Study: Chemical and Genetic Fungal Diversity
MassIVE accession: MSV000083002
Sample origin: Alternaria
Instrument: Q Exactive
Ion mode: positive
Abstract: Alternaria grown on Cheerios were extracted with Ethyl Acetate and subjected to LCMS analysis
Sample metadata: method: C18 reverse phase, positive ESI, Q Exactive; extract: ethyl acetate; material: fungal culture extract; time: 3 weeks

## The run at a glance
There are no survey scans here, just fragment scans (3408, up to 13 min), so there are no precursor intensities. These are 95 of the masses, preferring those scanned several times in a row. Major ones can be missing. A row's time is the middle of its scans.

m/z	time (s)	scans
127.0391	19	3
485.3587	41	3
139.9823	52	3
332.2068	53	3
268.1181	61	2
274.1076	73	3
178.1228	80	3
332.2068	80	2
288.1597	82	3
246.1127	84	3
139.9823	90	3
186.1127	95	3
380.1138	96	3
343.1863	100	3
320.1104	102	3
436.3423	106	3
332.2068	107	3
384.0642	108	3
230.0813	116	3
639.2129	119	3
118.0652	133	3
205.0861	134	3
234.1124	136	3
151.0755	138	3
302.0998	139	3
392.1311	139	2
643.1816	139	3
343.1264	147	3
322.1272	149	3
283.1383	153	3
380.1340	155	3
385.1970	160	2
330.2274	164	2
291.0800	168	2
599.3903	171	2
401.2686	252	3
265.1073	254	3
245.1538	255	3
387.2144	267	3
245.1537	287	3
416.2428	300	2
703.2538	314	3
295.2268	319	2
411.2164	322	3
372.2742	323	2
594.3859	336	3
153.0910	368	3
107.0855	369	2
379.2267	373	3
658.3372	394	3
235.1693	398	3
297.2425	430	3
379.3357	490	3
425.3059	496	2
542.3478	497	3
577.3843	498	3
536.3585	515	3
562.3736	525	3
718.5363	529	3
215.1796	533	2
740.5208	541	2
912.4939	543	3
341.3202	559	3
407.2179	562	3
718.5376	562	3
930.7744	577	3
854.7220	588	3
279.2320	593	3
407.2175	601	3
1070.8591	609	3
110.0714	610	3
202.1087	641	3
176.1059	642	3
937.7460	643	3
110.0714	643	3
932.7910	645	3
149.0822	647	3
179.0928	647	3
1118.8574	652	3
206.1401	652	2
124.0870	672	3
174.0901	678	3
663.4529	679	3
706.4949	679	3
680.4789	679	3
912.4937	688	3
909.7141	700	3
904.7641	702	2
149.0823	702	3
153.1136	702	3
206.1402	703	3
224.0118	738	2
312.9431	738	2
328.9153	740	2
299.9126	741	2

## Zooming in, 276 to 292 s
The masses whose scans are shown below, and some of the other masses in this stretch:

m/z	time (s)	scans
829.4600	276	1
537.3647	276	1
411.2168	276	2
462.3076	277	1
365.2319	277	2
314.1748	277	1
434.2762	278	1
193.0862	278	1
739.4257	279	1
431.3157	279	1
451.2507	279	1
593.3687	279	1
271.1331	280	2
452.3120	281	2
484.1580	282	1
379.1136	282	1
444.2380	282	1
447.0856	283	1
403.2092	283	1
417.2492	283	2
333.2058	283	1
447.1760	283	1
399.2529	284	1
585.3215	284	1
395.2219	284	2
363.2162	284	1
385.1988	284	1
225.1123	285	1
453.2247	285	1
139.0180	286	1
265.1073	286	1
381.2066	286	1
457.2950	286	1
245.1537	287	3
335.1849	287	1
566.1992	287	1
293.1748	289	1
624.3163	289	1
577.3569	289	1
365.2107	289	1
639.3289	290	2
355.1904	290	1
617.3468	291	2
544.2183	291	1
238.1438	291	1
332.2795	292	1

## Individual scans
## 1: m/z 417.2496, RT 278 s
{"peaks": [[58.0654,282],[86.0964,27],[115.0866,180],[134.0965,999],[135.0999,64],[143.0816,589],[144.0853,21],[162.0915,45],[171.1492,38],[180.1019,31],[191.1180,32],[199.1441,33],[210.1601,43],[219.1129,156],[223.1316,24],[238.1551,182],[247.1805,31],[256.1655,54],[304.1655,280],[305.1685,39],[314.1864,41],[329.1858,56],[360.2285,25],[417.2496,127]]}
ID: Likely formula C22H32N4O4 ([M+H]+, ion C22H33N4O4+). (p = 1.00).
Chance of each structure for C22H32N4O4 [M+H]+: CC(C)CC1N=C(O)C(C)N(C)C(=O)CN=C(O)C(Cc2ccccc2)N(C)C1=O, p=0.14 | CC(C)CC1NC(=O)C(Cc2ccccc2)N(C)C(=O)CNC(=O)C(C)N(C)C1=O (in silico), p=0.03 | other, p=0.83
Peaks: 58.0654 C3H8N+ | 115.0866 C5H11N2O+ | 134.0965 C9H12N+ | 143.0816 C6H11N2O2+ | 162.0915 C10H12NO+ | 210.1601 C11H20N3O+ | 219.1129 C12H15N2O2+ | 238.1551 C12H20N3O2+ | 256.1655 C12H22N3O3+ | 304.1655 C16H22N3O3+ | 314.1864 C18H24N3O2+ | 329.1858 C19H25N2O3+ (C3H8N2O lost) | 417.2496 precursor

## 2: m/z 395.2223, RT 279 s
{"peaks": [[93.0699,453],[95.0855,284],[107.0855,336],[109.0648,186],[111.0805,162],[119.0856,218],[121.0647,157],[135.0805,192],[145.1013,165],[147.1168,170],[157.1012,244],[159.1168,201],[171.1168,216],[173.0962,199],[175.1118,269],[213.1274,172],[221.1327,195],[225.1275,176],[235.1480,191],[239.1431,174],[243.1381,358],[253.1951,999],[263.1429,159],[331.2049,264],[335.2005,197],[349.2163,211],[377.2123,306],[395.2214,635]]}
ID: Ion formula C25H31O4+; adduct and structure open. (p = 1.00).
Peaks: 93.0699 C7H9+ | 95.0855 C7H11+ | 107.0855 C8H11+ | 109.0648 C7H9O+ | 111.0805 C7H11O+ | 119.0856 C9H11+ | 121.0647 C8H9O+ | 135.0805 C9H11O+ | 145.1013 C11H13+ | 147.1168 C11H15+ | 157.1012 C12H13+ | 159.1168 C12H15+ | 171.1168 C13H15+ | 173.0962 C12H13O+ | 175.1118 C12H15O+ | 213.1274 C15H17O+ | 221.1327 C17H17+ | 225.1275 C16H17O+ | 235.1480 C18H19+ | 239.1431 C17H19O+ | 243.1381 C16H19O2+ | 253.1951 C19H25+ | 263.1429 C19H19O+ | 331.2049 C24H27O+ (CH2O2 + H2O lost) | 335.2005 C23H27O2+ (C2H4O2 lost) | 349.2163 C24H29O2+ (CH2O2 lost) | 377.2123 C25H29O3+ (H2O lost) | 395.2214 precursor

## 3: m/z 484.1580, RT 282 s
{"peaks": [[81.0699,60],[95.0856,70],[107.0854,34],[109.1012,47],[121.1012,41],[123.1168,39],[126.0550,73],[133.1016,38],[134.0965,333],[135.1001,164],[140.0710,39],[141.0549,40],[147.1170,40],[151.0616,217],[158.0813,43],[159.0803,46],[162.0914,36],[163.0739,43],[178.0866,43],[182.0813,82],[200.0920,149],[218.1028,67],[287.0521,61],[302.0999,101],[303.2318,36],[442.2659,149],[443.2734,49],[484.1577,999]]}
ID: Tentative composition C23H27NNaO9+. Another ion of the same compound would help confirm this. (p = 0.87).
Peaks: 81.0699 C6H9+ | 95.0856 C7H11+ | 107.0854 C8H11+ | 109.1012 C8H13+ | 121.1012 C9H13+ | 123.1168 C9H15+ | 126.0550 C6H8NO2+ | 133.1016 C10H13+ | 134.0965 C9H12N+ | 140.0710 C7H10NO2+ | 141.0549 C7H9O3+ | 147.1170 C11H15+ | 158.0813 C7H12NO3+ | 159.0803 C11H11O+ | 162.0914 C10H12NO+ | 163.0739 C8H12NaO2+ | 178.0866 C10H12NO2+ | 182.0813 C9H12NO3+ | 200.0920 C9H14NO4+ | 218.1028 C9H16NO5+ | 287.0521 C13H12NaO6+ | 302.0999 C14H17NNaO5+ | 484.1577 precursor

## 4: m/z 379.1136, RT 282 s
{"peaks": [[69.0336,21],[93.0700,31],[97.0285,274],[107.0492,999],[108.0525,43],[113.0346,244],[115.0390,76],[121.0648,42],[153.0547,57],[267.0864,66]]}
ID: Likely formula C17H18N2O8 ([M+H]+, ion C17H19N2O8+). (p = 0.98). Likely class: Pyrimidine nucleosides.
Peaks: 97.0285 C5H5O2+ | 107.0492 C7H7O+ | 113.0346 C4H5N2O2+ | 121.0648 C8H9O+ | 153.0547 C8H9O3+ | 267.0864 C13H15O6+

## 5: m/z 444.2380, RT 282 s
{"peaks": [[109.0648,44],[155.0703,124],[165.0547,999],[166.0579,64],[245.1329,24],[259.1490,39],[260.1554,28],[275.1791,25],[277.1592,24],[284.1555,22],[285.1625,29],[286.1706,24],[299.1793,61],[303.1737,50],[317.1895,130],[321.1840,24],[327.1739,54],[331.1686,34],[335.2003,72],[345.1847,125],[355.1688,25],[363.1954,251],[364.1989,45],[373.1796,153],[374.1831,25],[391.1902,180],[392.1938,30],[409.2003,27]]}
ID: Tentative composition C25H34NO6+. (p = 0.83).
Peaks: 109.0648 C7H9O+ | 155.0703 C8H11O3+ | 165.0547 C9H9O3+ | 299.1793 C23H23+ | 303.1737 C22H23O+ | 317.1895 C23H25O+ | 327.1739 C24H23O+ | 335.2003 C23H27O2+ | 345.1847 C24H25O2+ | 363.1954 C24H27O3+ | 373.1796 C25H25O3+ | 391.1902 C25H27O4+ (2 H2O + NH3 lost)

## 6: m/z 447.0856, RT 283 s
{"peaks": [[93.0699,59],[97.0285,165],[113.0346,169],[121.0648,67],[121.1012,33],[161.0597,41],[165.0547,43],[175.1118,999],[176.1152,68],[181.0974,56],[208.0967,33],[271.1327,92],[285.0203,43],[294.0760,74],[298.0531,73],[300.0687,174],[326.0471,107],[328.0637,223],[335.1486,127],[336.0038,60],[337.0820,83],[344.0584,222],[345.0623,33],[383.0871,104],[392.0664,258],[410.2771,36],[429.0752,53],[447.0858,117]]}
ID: Likely formula C20H18N2O8S ([M+H]+, ion C20H19N2O8S+). A better scan would help confirm this. (p = 0.84).
Peaks: 93.0699 C7H9+ | 97.0285 C5H5O2+ | 113.0346 C4H5N2O2+ | 121.0648 C8H9O+ | 161.0597 C10H9O2+ | 165.0547 C9H9O3+ | 175.1118 C12H15O+ | 181.0974 C9H13N2O2+ | 271.1327 C17H19O3+ | 294.0760 C17H12NO4+ | 298.0531 C16H12NO3S+ | 300.0687 C16H14NO3S+ | 326.0471 C17H12NO4S+ | 328.0637 C17H14NO4S+ | 337.0820 C18H13N2O5+ | 344.0584 C17H14NO5S+ | 383.0871 C19H15N2O7+ (CH4OS lost) | 392.0664 C17H16N2O7S+• | 429.0752 C20H17N2O7S+ (H2O lost) | 447.0858 precursor

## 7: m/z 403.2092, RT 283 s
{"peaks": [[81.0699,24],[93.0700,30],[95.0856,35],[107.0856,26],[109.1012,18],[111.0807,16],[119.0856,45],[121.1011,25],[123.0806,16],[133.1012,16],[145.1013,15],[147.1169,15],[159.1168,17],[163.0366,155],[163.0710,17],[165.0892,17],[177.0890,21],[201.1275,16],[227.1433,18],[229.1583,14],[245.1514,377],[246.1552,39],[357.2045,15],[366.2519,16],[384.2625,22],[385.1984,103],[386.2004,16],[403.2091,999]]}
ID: Likely formula C21H32O6 ([M+Na]+, ion C21H32NaO6+). (p = 0.96).
Peaks: 81.0699 C6H9+ | 93.0700 C7H9+ | 95.0856 C7H11+ | 107.0856 C8H11+ | 109.1012 C8H13+ | 111.0807 C7H11O+ | 119.0856 C9H11+ | 121.1011 C9H13+ | 123.0806 C8H11O+ | 133.1012 C10H13+ | 159.1168 C12H15+ | 163.0366 C7H8NaO3+ | 165.0892 C8H14NaO2+ | 177.0890 C9H14NaO2+ | 201.1275 C14H17O+ | 227.1433 C16H19O+ | 245.1514 C14H22NaO2+ | 385.1984 C21H30NaO5+ (H2O lost) | 403.2091 precursor

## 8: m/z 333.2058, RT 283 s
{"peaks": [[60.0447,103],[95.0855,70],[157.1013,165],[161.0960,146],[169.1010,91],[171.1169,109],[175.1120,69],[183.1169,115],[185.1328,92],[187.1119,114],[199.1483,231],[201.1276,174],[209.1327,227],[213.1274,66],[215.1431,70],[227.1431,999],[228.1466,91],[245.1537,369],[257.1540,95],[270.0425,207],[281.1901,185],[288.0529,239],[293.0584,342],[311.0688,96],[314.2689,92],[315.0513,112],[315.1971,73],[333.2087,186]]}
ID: Ion formula C20H29O4+; adduct and structure open. (p = 1.00).
Peaks: 95.0855 C7H11+ | 157.1013 C12H13+ | 161.0960 C11H13O+ | 169.1010 C13H13+ | 171.1169 C13H15+ | 175.1120 C12H15O+ | 183.1169 C14H15+ | 185.1328 C14H17+ | 187.1119 C13H15O+ | 199.1483 C15H19+ | 201.1276 C14H17O+ | 213.1274 C15H17O+ | 215.1431 C15H19O+ | 227.1431 C16H19O+ | 245.1537 C16H21O2+ (C4H8O2 lost) | 257.1540 C17H21O2+ (C3H8O2 lost) | 333.2087 precursor

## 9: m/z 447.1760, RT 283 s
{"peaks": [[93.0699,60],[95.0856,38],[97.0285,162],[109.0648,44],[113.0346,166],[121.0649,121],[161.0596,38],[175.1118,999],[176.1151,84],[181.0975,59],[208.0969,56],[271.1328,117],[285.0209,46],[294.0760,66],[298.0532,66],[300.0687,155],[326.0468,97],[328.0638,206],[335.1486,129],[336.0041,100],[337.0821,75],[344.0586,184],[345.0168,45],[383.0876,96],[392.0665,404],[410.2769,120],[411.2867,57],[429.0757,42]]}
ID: Fragments with one fitting formula: 121.0649 C8H9O+, 113.0346 C4H5N2O2+, 97.0285 C5H5O2+, 93.0699 C7H9+. No formula scored well. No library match.

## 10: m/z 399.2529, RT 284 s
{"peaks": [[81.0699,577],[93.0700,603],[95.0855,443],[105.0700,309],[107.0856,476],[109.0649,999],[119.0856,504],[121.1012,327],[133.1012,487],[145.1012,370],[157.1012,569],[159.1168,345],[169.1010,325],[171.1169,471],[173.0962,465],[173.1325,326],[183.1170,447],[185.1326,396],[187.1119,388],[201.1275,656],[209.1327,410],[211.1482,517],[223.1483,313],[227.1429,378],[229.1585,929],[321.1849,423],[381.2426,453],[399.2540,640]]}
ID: Ion formula C25H35O4+; adduct and structure open. (p = 1.00).
Peaks: 81.0699 C6H9+ | 93.0700 C7H9+ | 95.0855 C7H11+ | 105.0700 C8H9+ | 107.0856 C8H11+ | 109.0649 C7H9O+ | 119.0856 C9H11+ | 121.1012 C9H13+ | 133.1012 C10H13+ | 145.1012 C11H13+ | 157.1012 C12H13+ | 159.1168 C12H15+ | 169.1010 C13H13+ | 171.1169 C13H15+ | 173.0962 C12H13O+ | 173.1325 C13H17+ | 183.1170 C14H15+ | 185.1326 C14H17+ | 187.1119 C13H15O+ | 201.1275 C14H17O+ | 209.1327 C16H17+ | 211.1482 C16H19+ | 223.1483 C17H19+ | 227.1429 C16H19O+ | 229.1585 C16H21O+ | 321.1849 C22H25O2+ | 381.2426 C25H33O3+ (H2O lost) | 399.2540 precursor

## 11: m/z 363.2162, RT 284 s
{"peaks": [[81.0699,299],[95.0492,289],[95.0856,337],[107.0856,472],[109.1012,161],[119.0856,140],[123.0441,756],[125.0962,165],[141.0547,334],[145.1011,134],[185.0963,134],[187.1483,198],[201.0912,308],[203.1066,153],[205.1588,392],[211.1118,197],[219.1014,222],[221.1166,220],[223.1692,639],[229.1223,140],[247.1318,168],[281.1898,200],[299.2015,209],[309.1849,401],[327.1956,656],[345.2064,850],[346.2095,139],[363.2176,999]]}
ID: Ion formula C21H31O5+; adduct and structure open. (p = 1.00).
Peaks: 81.0699 C6H9+ | 95.0492 C6H7O+ | 95.0856 C7H11+ | 107.0856 C8H11+ | 109.1012 C8H13+ | 119.0856 C9H11+ | 123.0441 C7H7O2+ | 125.0962 C8H13O+ | 141.0547 C7H9O3+ | 145.1011 C11H13+ | 185.0963 C13H13O+ | 187.1483 C14H19+ | 201.0912 C13H13O2+ | 203.1066 C13H15O2+ | 205.1588 C14H21O+ | 219.1014 C13H15O3+ | 221.1166 C13H17O3+ | 223.1692 C14H23O2+ | 229.1223 C15H17O2+ | 281.1898 C20H25O+ | 299.2015 C20H27O2+ (CH2O2 + H2O lost) | 309.1849 C21H25O2+ (3 H2O lost) | 327.1956 C21H27O3+ (2 H2O lost) | 345.2064 C21H29O4+ (H2O lost) | 363.2176 precursor

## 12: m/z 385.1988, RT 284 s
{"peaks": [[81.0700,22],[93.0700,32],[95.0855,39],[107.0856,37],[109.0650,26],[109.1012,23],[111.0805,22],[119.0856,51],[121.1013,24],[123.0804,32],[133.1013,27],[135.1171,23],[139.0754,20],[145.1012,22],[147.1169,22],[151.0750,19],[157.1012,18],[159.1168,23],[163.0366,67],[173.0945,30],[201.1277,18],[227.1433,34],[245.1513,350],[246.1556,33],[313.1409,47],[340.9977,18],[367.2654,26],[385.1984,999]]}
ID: Likely formula C21H30O5 ([M+Na]+, ion C21H30NaO5+). (p = 0.90).
Peaks: 81.0700 C6H9+ | 93.0700 C7H9+ | 95.0855 C7H11+ | 107.0856 C8H11+ | 109.0650 C7H9O+ | 109.1012 C8H13+ | 111.0805 C7H11O+ | 119.0856 C9H11+ | 121.1013 C9H13+ | 123.0804 C8H11O+ | 133.1013 C10H13+ | 135.1171 C10H15+ | 139.0754 C8H11O2+ | 145.1012 C11H13+ | 147.1169 C11H15+ | 151.0750 C9H11O2+ | 157.1012 C12H13+ | 159.1168 C12H15+ | 163.0366 C7H8NaO3+ | 173.0945 C10H14NaO+ | 201.1277 C14H17O+ | 227.1433 C16H19O+ | 245.1513 C14H22NaO2+ | 313.1409 C17H22NaO4+ (C4H8O lost) | 385.1984 precursor

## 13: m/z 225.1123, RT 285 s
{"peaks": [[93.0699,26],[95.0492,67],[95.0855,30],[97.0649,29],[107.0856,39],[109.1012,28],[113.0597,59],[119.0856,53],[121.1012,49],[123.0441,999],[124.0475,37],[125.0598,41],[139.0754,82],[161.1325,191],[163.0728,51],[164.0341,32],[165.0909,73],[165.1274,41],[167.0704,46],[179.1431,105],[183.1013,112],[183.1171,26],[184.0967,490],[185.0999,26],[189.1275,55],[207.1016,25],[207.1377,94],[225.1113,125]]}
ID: Likely formula C12H16O4 ([M+H]+, ion C12H17O4+). (p = 0.94).
Peaks: 95.0492 C6H7O+ | 113.0597 C6H9O2+ | 119.0856 C9H11+ | 121.1012 C9H13+ | 123.0441 C7H7O2+ | 125.0598 C7H9O2+ | 139.0754 C8H11O2+ (C4H6O2 lost) | 165.0909 C10H13O2+ (C2H4O2 lost) | 167.0704 C9H11O3+ (C3H6O lost) | 183.1013 C10H15O3+ (C2H2O lost) | 225.1113 precursor

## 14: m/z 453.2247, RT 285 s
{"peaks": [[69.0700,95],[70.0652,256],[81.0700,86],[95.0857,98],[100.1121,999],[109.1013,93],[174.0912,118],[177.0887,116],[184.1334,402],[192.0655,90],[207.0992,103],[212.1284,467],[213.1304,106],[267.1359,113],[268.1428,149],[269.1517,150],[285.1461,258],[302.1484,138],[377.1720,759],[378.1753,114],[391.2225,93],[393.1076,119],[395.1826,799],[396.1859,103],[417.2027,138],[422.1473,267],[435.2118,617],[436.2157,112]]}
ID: Losses from the precursor: 2 H2O to 417.2027. Fragments with one fitting formula: 109.1013 C8H13+, 100.1121 C6H14N+, 95.0857 C7H11+, 81.0700 C6H9+, 70.0652 C4H8N+, 69.0700 C5H9+. Possible markers: 70.0652 (proline immonium). No formula scored well. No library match.

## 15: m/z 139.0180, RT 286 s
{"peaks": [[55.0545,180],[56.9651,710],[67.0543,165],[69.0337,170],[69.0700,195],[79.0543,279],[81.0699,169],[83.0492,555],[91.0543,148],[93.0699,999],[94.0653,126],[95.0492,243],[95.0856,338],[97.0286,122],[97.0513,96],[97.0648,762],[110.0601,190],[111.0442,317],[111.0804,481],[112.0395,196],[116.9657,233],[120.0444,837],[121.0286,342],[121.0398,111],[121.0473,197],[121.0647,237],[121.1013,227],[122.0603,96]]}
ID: Probably not a sample metabolite as such: calcium adduct ion, CaC4H7N2O+. A better scan would help confirm this. (p = 0.77)

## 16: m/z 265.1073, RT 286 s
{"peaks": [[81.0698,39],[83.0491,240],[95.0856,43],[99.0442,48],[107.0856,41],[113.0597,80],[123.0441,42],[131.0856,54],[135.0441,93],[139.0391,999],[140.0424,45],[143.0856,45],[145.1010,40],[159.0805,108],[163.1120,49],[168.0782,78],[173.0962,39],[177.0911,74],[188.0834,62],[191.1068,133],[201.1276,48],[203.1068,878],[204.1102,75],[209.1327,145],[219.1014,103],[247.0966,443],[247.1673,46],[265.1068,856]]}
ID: Ion formula C14H17O5+; adduct and structure open. (p = 1.00).
Peaks: 83.0491 C5H7O+ | 95.0856 C7H11+ | 99.0442 C5H7O2+ | 107.0856 C8H11+ | 113.0597 C6H9O2+ | 123.0441 C7H7O2+ | 131.0856 C10H11+ | 135.0441 C8H7O2+ | 139.0391 C7H7O3+ | 143.0856 C11H11+ | 159.0805 C11H11O+ | 163.1120 C11H15O+ | 177.0911 C11H13O2+ (C3H4O3 lost) | 191.1068 C12H15O2+ (C2H2O3 lost) | 203.1068 C13H15O2+ (CH2O3 lost) | 219.1014 C13H15O3+ (CH2O2 lost) | 247.0966 C14H15O4+ (H2O lost) | 265.1068 precursor

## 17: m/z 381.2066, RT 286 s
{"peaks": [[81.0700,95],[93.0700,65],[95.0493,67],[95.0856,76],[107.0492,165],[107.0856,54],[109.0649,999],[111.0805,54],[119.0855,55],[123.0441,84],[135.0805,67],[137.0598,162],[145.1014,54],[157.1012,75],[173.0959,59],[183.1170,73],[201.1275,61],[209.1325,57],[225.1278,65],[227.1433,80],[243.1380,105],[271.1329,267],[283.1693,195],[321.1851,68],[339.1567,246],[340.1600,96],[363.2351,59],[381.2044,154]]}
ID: Ranked ion formulas (unconfirmed): C24H29O4+, score 0.52. Under C24H29O4+: fragment formulas: 321.1851 C22H25O2+, 283.1693 C19H23O2+, 271.1329 C17H19O3+, 243.1380 C16H19O2+, 227.1433 C16H19O+, 225.1278 C16H17O+, 209.1325 C16H17+, 201.1275 C14H17O+, 183.1170 C14H15+, 173.0959 C12H13O+, 157.1012 C12H13+, 145.1014 C11H13+, 137.0598 C8H9O2+, 135.0805 C9H11O+, 123.0441 C7H7O2+, 119.0855 C9H11+, 111.0805 C7H11O+, 109.0649 C7H9O+, 107.0856 C8H11+, 107.0492 C7H7O+, 95.0856 C7H11+, 95.0493 C6H7O+, 93.0700 C7H9+, 81.0700 C6H9+. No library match.

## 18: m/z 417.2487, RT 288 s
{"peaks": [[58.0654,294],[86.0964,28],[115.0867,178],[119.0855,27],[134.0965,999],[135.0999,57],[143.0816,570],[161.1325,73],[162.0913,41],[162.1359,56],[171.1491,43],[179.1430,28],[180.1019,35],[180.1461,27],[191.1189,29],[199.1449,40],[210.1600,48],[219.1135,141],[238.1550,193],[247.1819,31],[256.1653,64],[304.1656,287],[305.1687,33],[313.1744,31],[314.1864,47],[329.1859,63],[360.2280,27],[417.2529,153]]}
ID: Likely formula C22H32N4O4 ([M+H]+, ion C22H33N4O4+). (p = 0.99).
Chance of each structure for C22H32N4O4 [M+H]+: CC(C)CC1N=C(O)C(C)N(C)C(=O)CN=C(O)C(Cc2ccccc2)N(C)C1=O, p=0.14 | CC(C)CC1NC(=O)C(Cc2ccccc2)N(C)C(=O)CNC(=O)C(C)N(C)C1=O (in silico), p=0.03 | other, p=0.83
Peaks: 58.0654 C3H8N+ | 115.0867 C5H11N2O+ | 134.0965 C9H12N+ | 143.0816 C6H11N2O2+ | 161.1325 C12H17+ | 162.0913 C10H12NO+ | 171.1491 C9H19N2O+ | 210.1600 C11H20N3O+ | 219.1135 C12H15N2O2+ | 238.1550 C12H20N3O2+ | 256.1653 C12H22N3O3+ | 304.1656 C16H22N3O3+ | 314.1864 C18H24N3O2+ | 329.1859 C19H25N2O3+ (C3H8N2O lost) | 417.2529 precursor

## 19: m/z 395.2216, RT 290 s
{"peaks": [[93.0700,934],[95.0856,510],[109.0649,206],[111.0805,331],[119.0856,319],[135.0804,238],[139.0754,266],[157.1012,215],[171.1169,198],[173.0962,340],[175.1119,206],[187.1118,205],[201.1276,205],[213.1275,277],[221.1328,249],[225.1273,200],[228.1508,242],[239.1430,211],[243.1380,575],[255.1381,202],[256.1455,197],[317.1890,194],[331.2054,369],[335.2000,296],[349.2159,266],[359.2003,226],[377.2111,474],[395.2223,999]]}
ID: Ion formula C25H31O4+; adduct and structure open. (p = 1.00).
Peaks: 93.0700 C7H9+ | 95.0856 C7H11+ | 109.0649 C7H9O+ | 111.0805 C7H11O+ | 119.0856 C9H11+ | 135.0804 C9H11O+ | 139.0754 C8H11O2+ | 157.1012 C12H13+ | 171.1169 C13H15+ | 173.0962 C12H13O+ | 175.1119 C12H15O+ | 187.1118 C13H15O+ | 201.1276 C14H17O+ | 213.1275 C15H17O+ | 221.1328 C17H17+ | 225.1273 C16H17O+ | 228.1508 C16H20O+• | 239.1430 C17H19O+ | 243.1380 C16H19O2+ | 255.1381 C17H19O2+ | 256.1455 C17H20O2+• | 317.1890 C23H25O+ (C2H6O3 lost) | 331.2054 C24H27O+ (CH2O2 + H2O lost) | 335.2000 C23H27O2+ (C2H4O2 lost) | 349.2159 C24H29O2+ (CH2O2 lost) | 359.2003 C25H27O2+ (2 H2O lost) | 377.2111 C25H29O3+ (H2O lost) | 395.2223 precursor

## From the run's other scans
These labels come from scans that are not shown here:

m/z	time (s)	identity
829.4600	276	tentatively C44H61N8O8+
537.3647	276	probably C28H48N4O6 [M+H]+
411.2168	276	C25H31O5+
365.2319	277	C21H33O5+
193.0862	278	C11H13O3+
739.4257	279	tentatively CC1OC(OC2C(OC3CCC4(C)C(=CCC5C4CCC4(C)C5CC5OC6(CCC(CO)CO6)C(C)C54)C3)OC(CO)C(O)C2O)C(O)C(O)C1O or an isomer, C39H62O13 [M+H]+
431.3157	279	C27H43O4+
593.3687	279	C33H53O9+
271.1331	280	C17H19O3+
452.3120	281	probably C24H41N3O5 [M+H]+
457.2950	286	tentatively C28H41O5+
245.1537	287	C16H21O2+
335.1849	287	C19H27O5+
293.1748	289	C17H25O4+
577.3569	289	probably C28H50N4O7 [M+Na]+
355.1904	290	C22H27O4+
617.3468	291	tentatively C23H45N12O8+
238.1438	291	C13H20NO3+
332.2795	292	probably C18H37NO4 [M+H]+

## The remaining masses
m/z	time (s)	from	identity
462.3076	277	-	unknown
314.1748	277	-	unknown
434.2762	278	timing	probably [M+NH4]+ of the molecule that gives 417.2492 (C22H32N4O4)
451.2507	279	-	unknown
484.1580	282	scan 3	tentatively C23H27NNaO9+
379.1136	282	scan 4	probably C17H18N2O8 [M+H]+
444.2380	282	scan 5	tentatively C25H34NO6+
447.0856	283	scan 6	probably C20H18N2O8S [M+H]+
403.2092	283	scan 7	probably C21H32O6 [M+Na]+
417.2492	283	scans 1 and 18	probably C22H32N4O4 [M+H]+
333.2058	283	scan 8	C20H29O4+
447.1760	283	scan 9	unknown
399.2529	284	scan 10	C25H35O4+
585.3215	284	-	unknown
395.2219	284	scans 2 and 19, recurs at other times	C25H31O4+ (perhaps background, or a peak's tail)
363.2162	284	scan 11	C21H31O5+
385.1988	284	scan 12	probably C21H30O5 [M+Na]+
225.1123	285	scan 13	probably C12H16O4 [M+H]+
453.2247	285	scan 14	unknown
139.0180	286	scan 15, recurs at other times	probably a calcium adduct ion (perhaps background, or a peak's tail)
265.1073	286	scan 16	C14H17O5+
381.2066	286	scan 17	unknown
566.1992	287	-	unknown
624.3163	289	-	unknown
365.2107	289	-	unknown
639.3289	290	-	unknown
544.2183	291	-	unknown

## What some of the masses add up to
- At 283 s, 2 masses probably come from one molecule, C22H32N4O4: 417.2492 [M+H]+ and 434.2762 [M+NH4]+.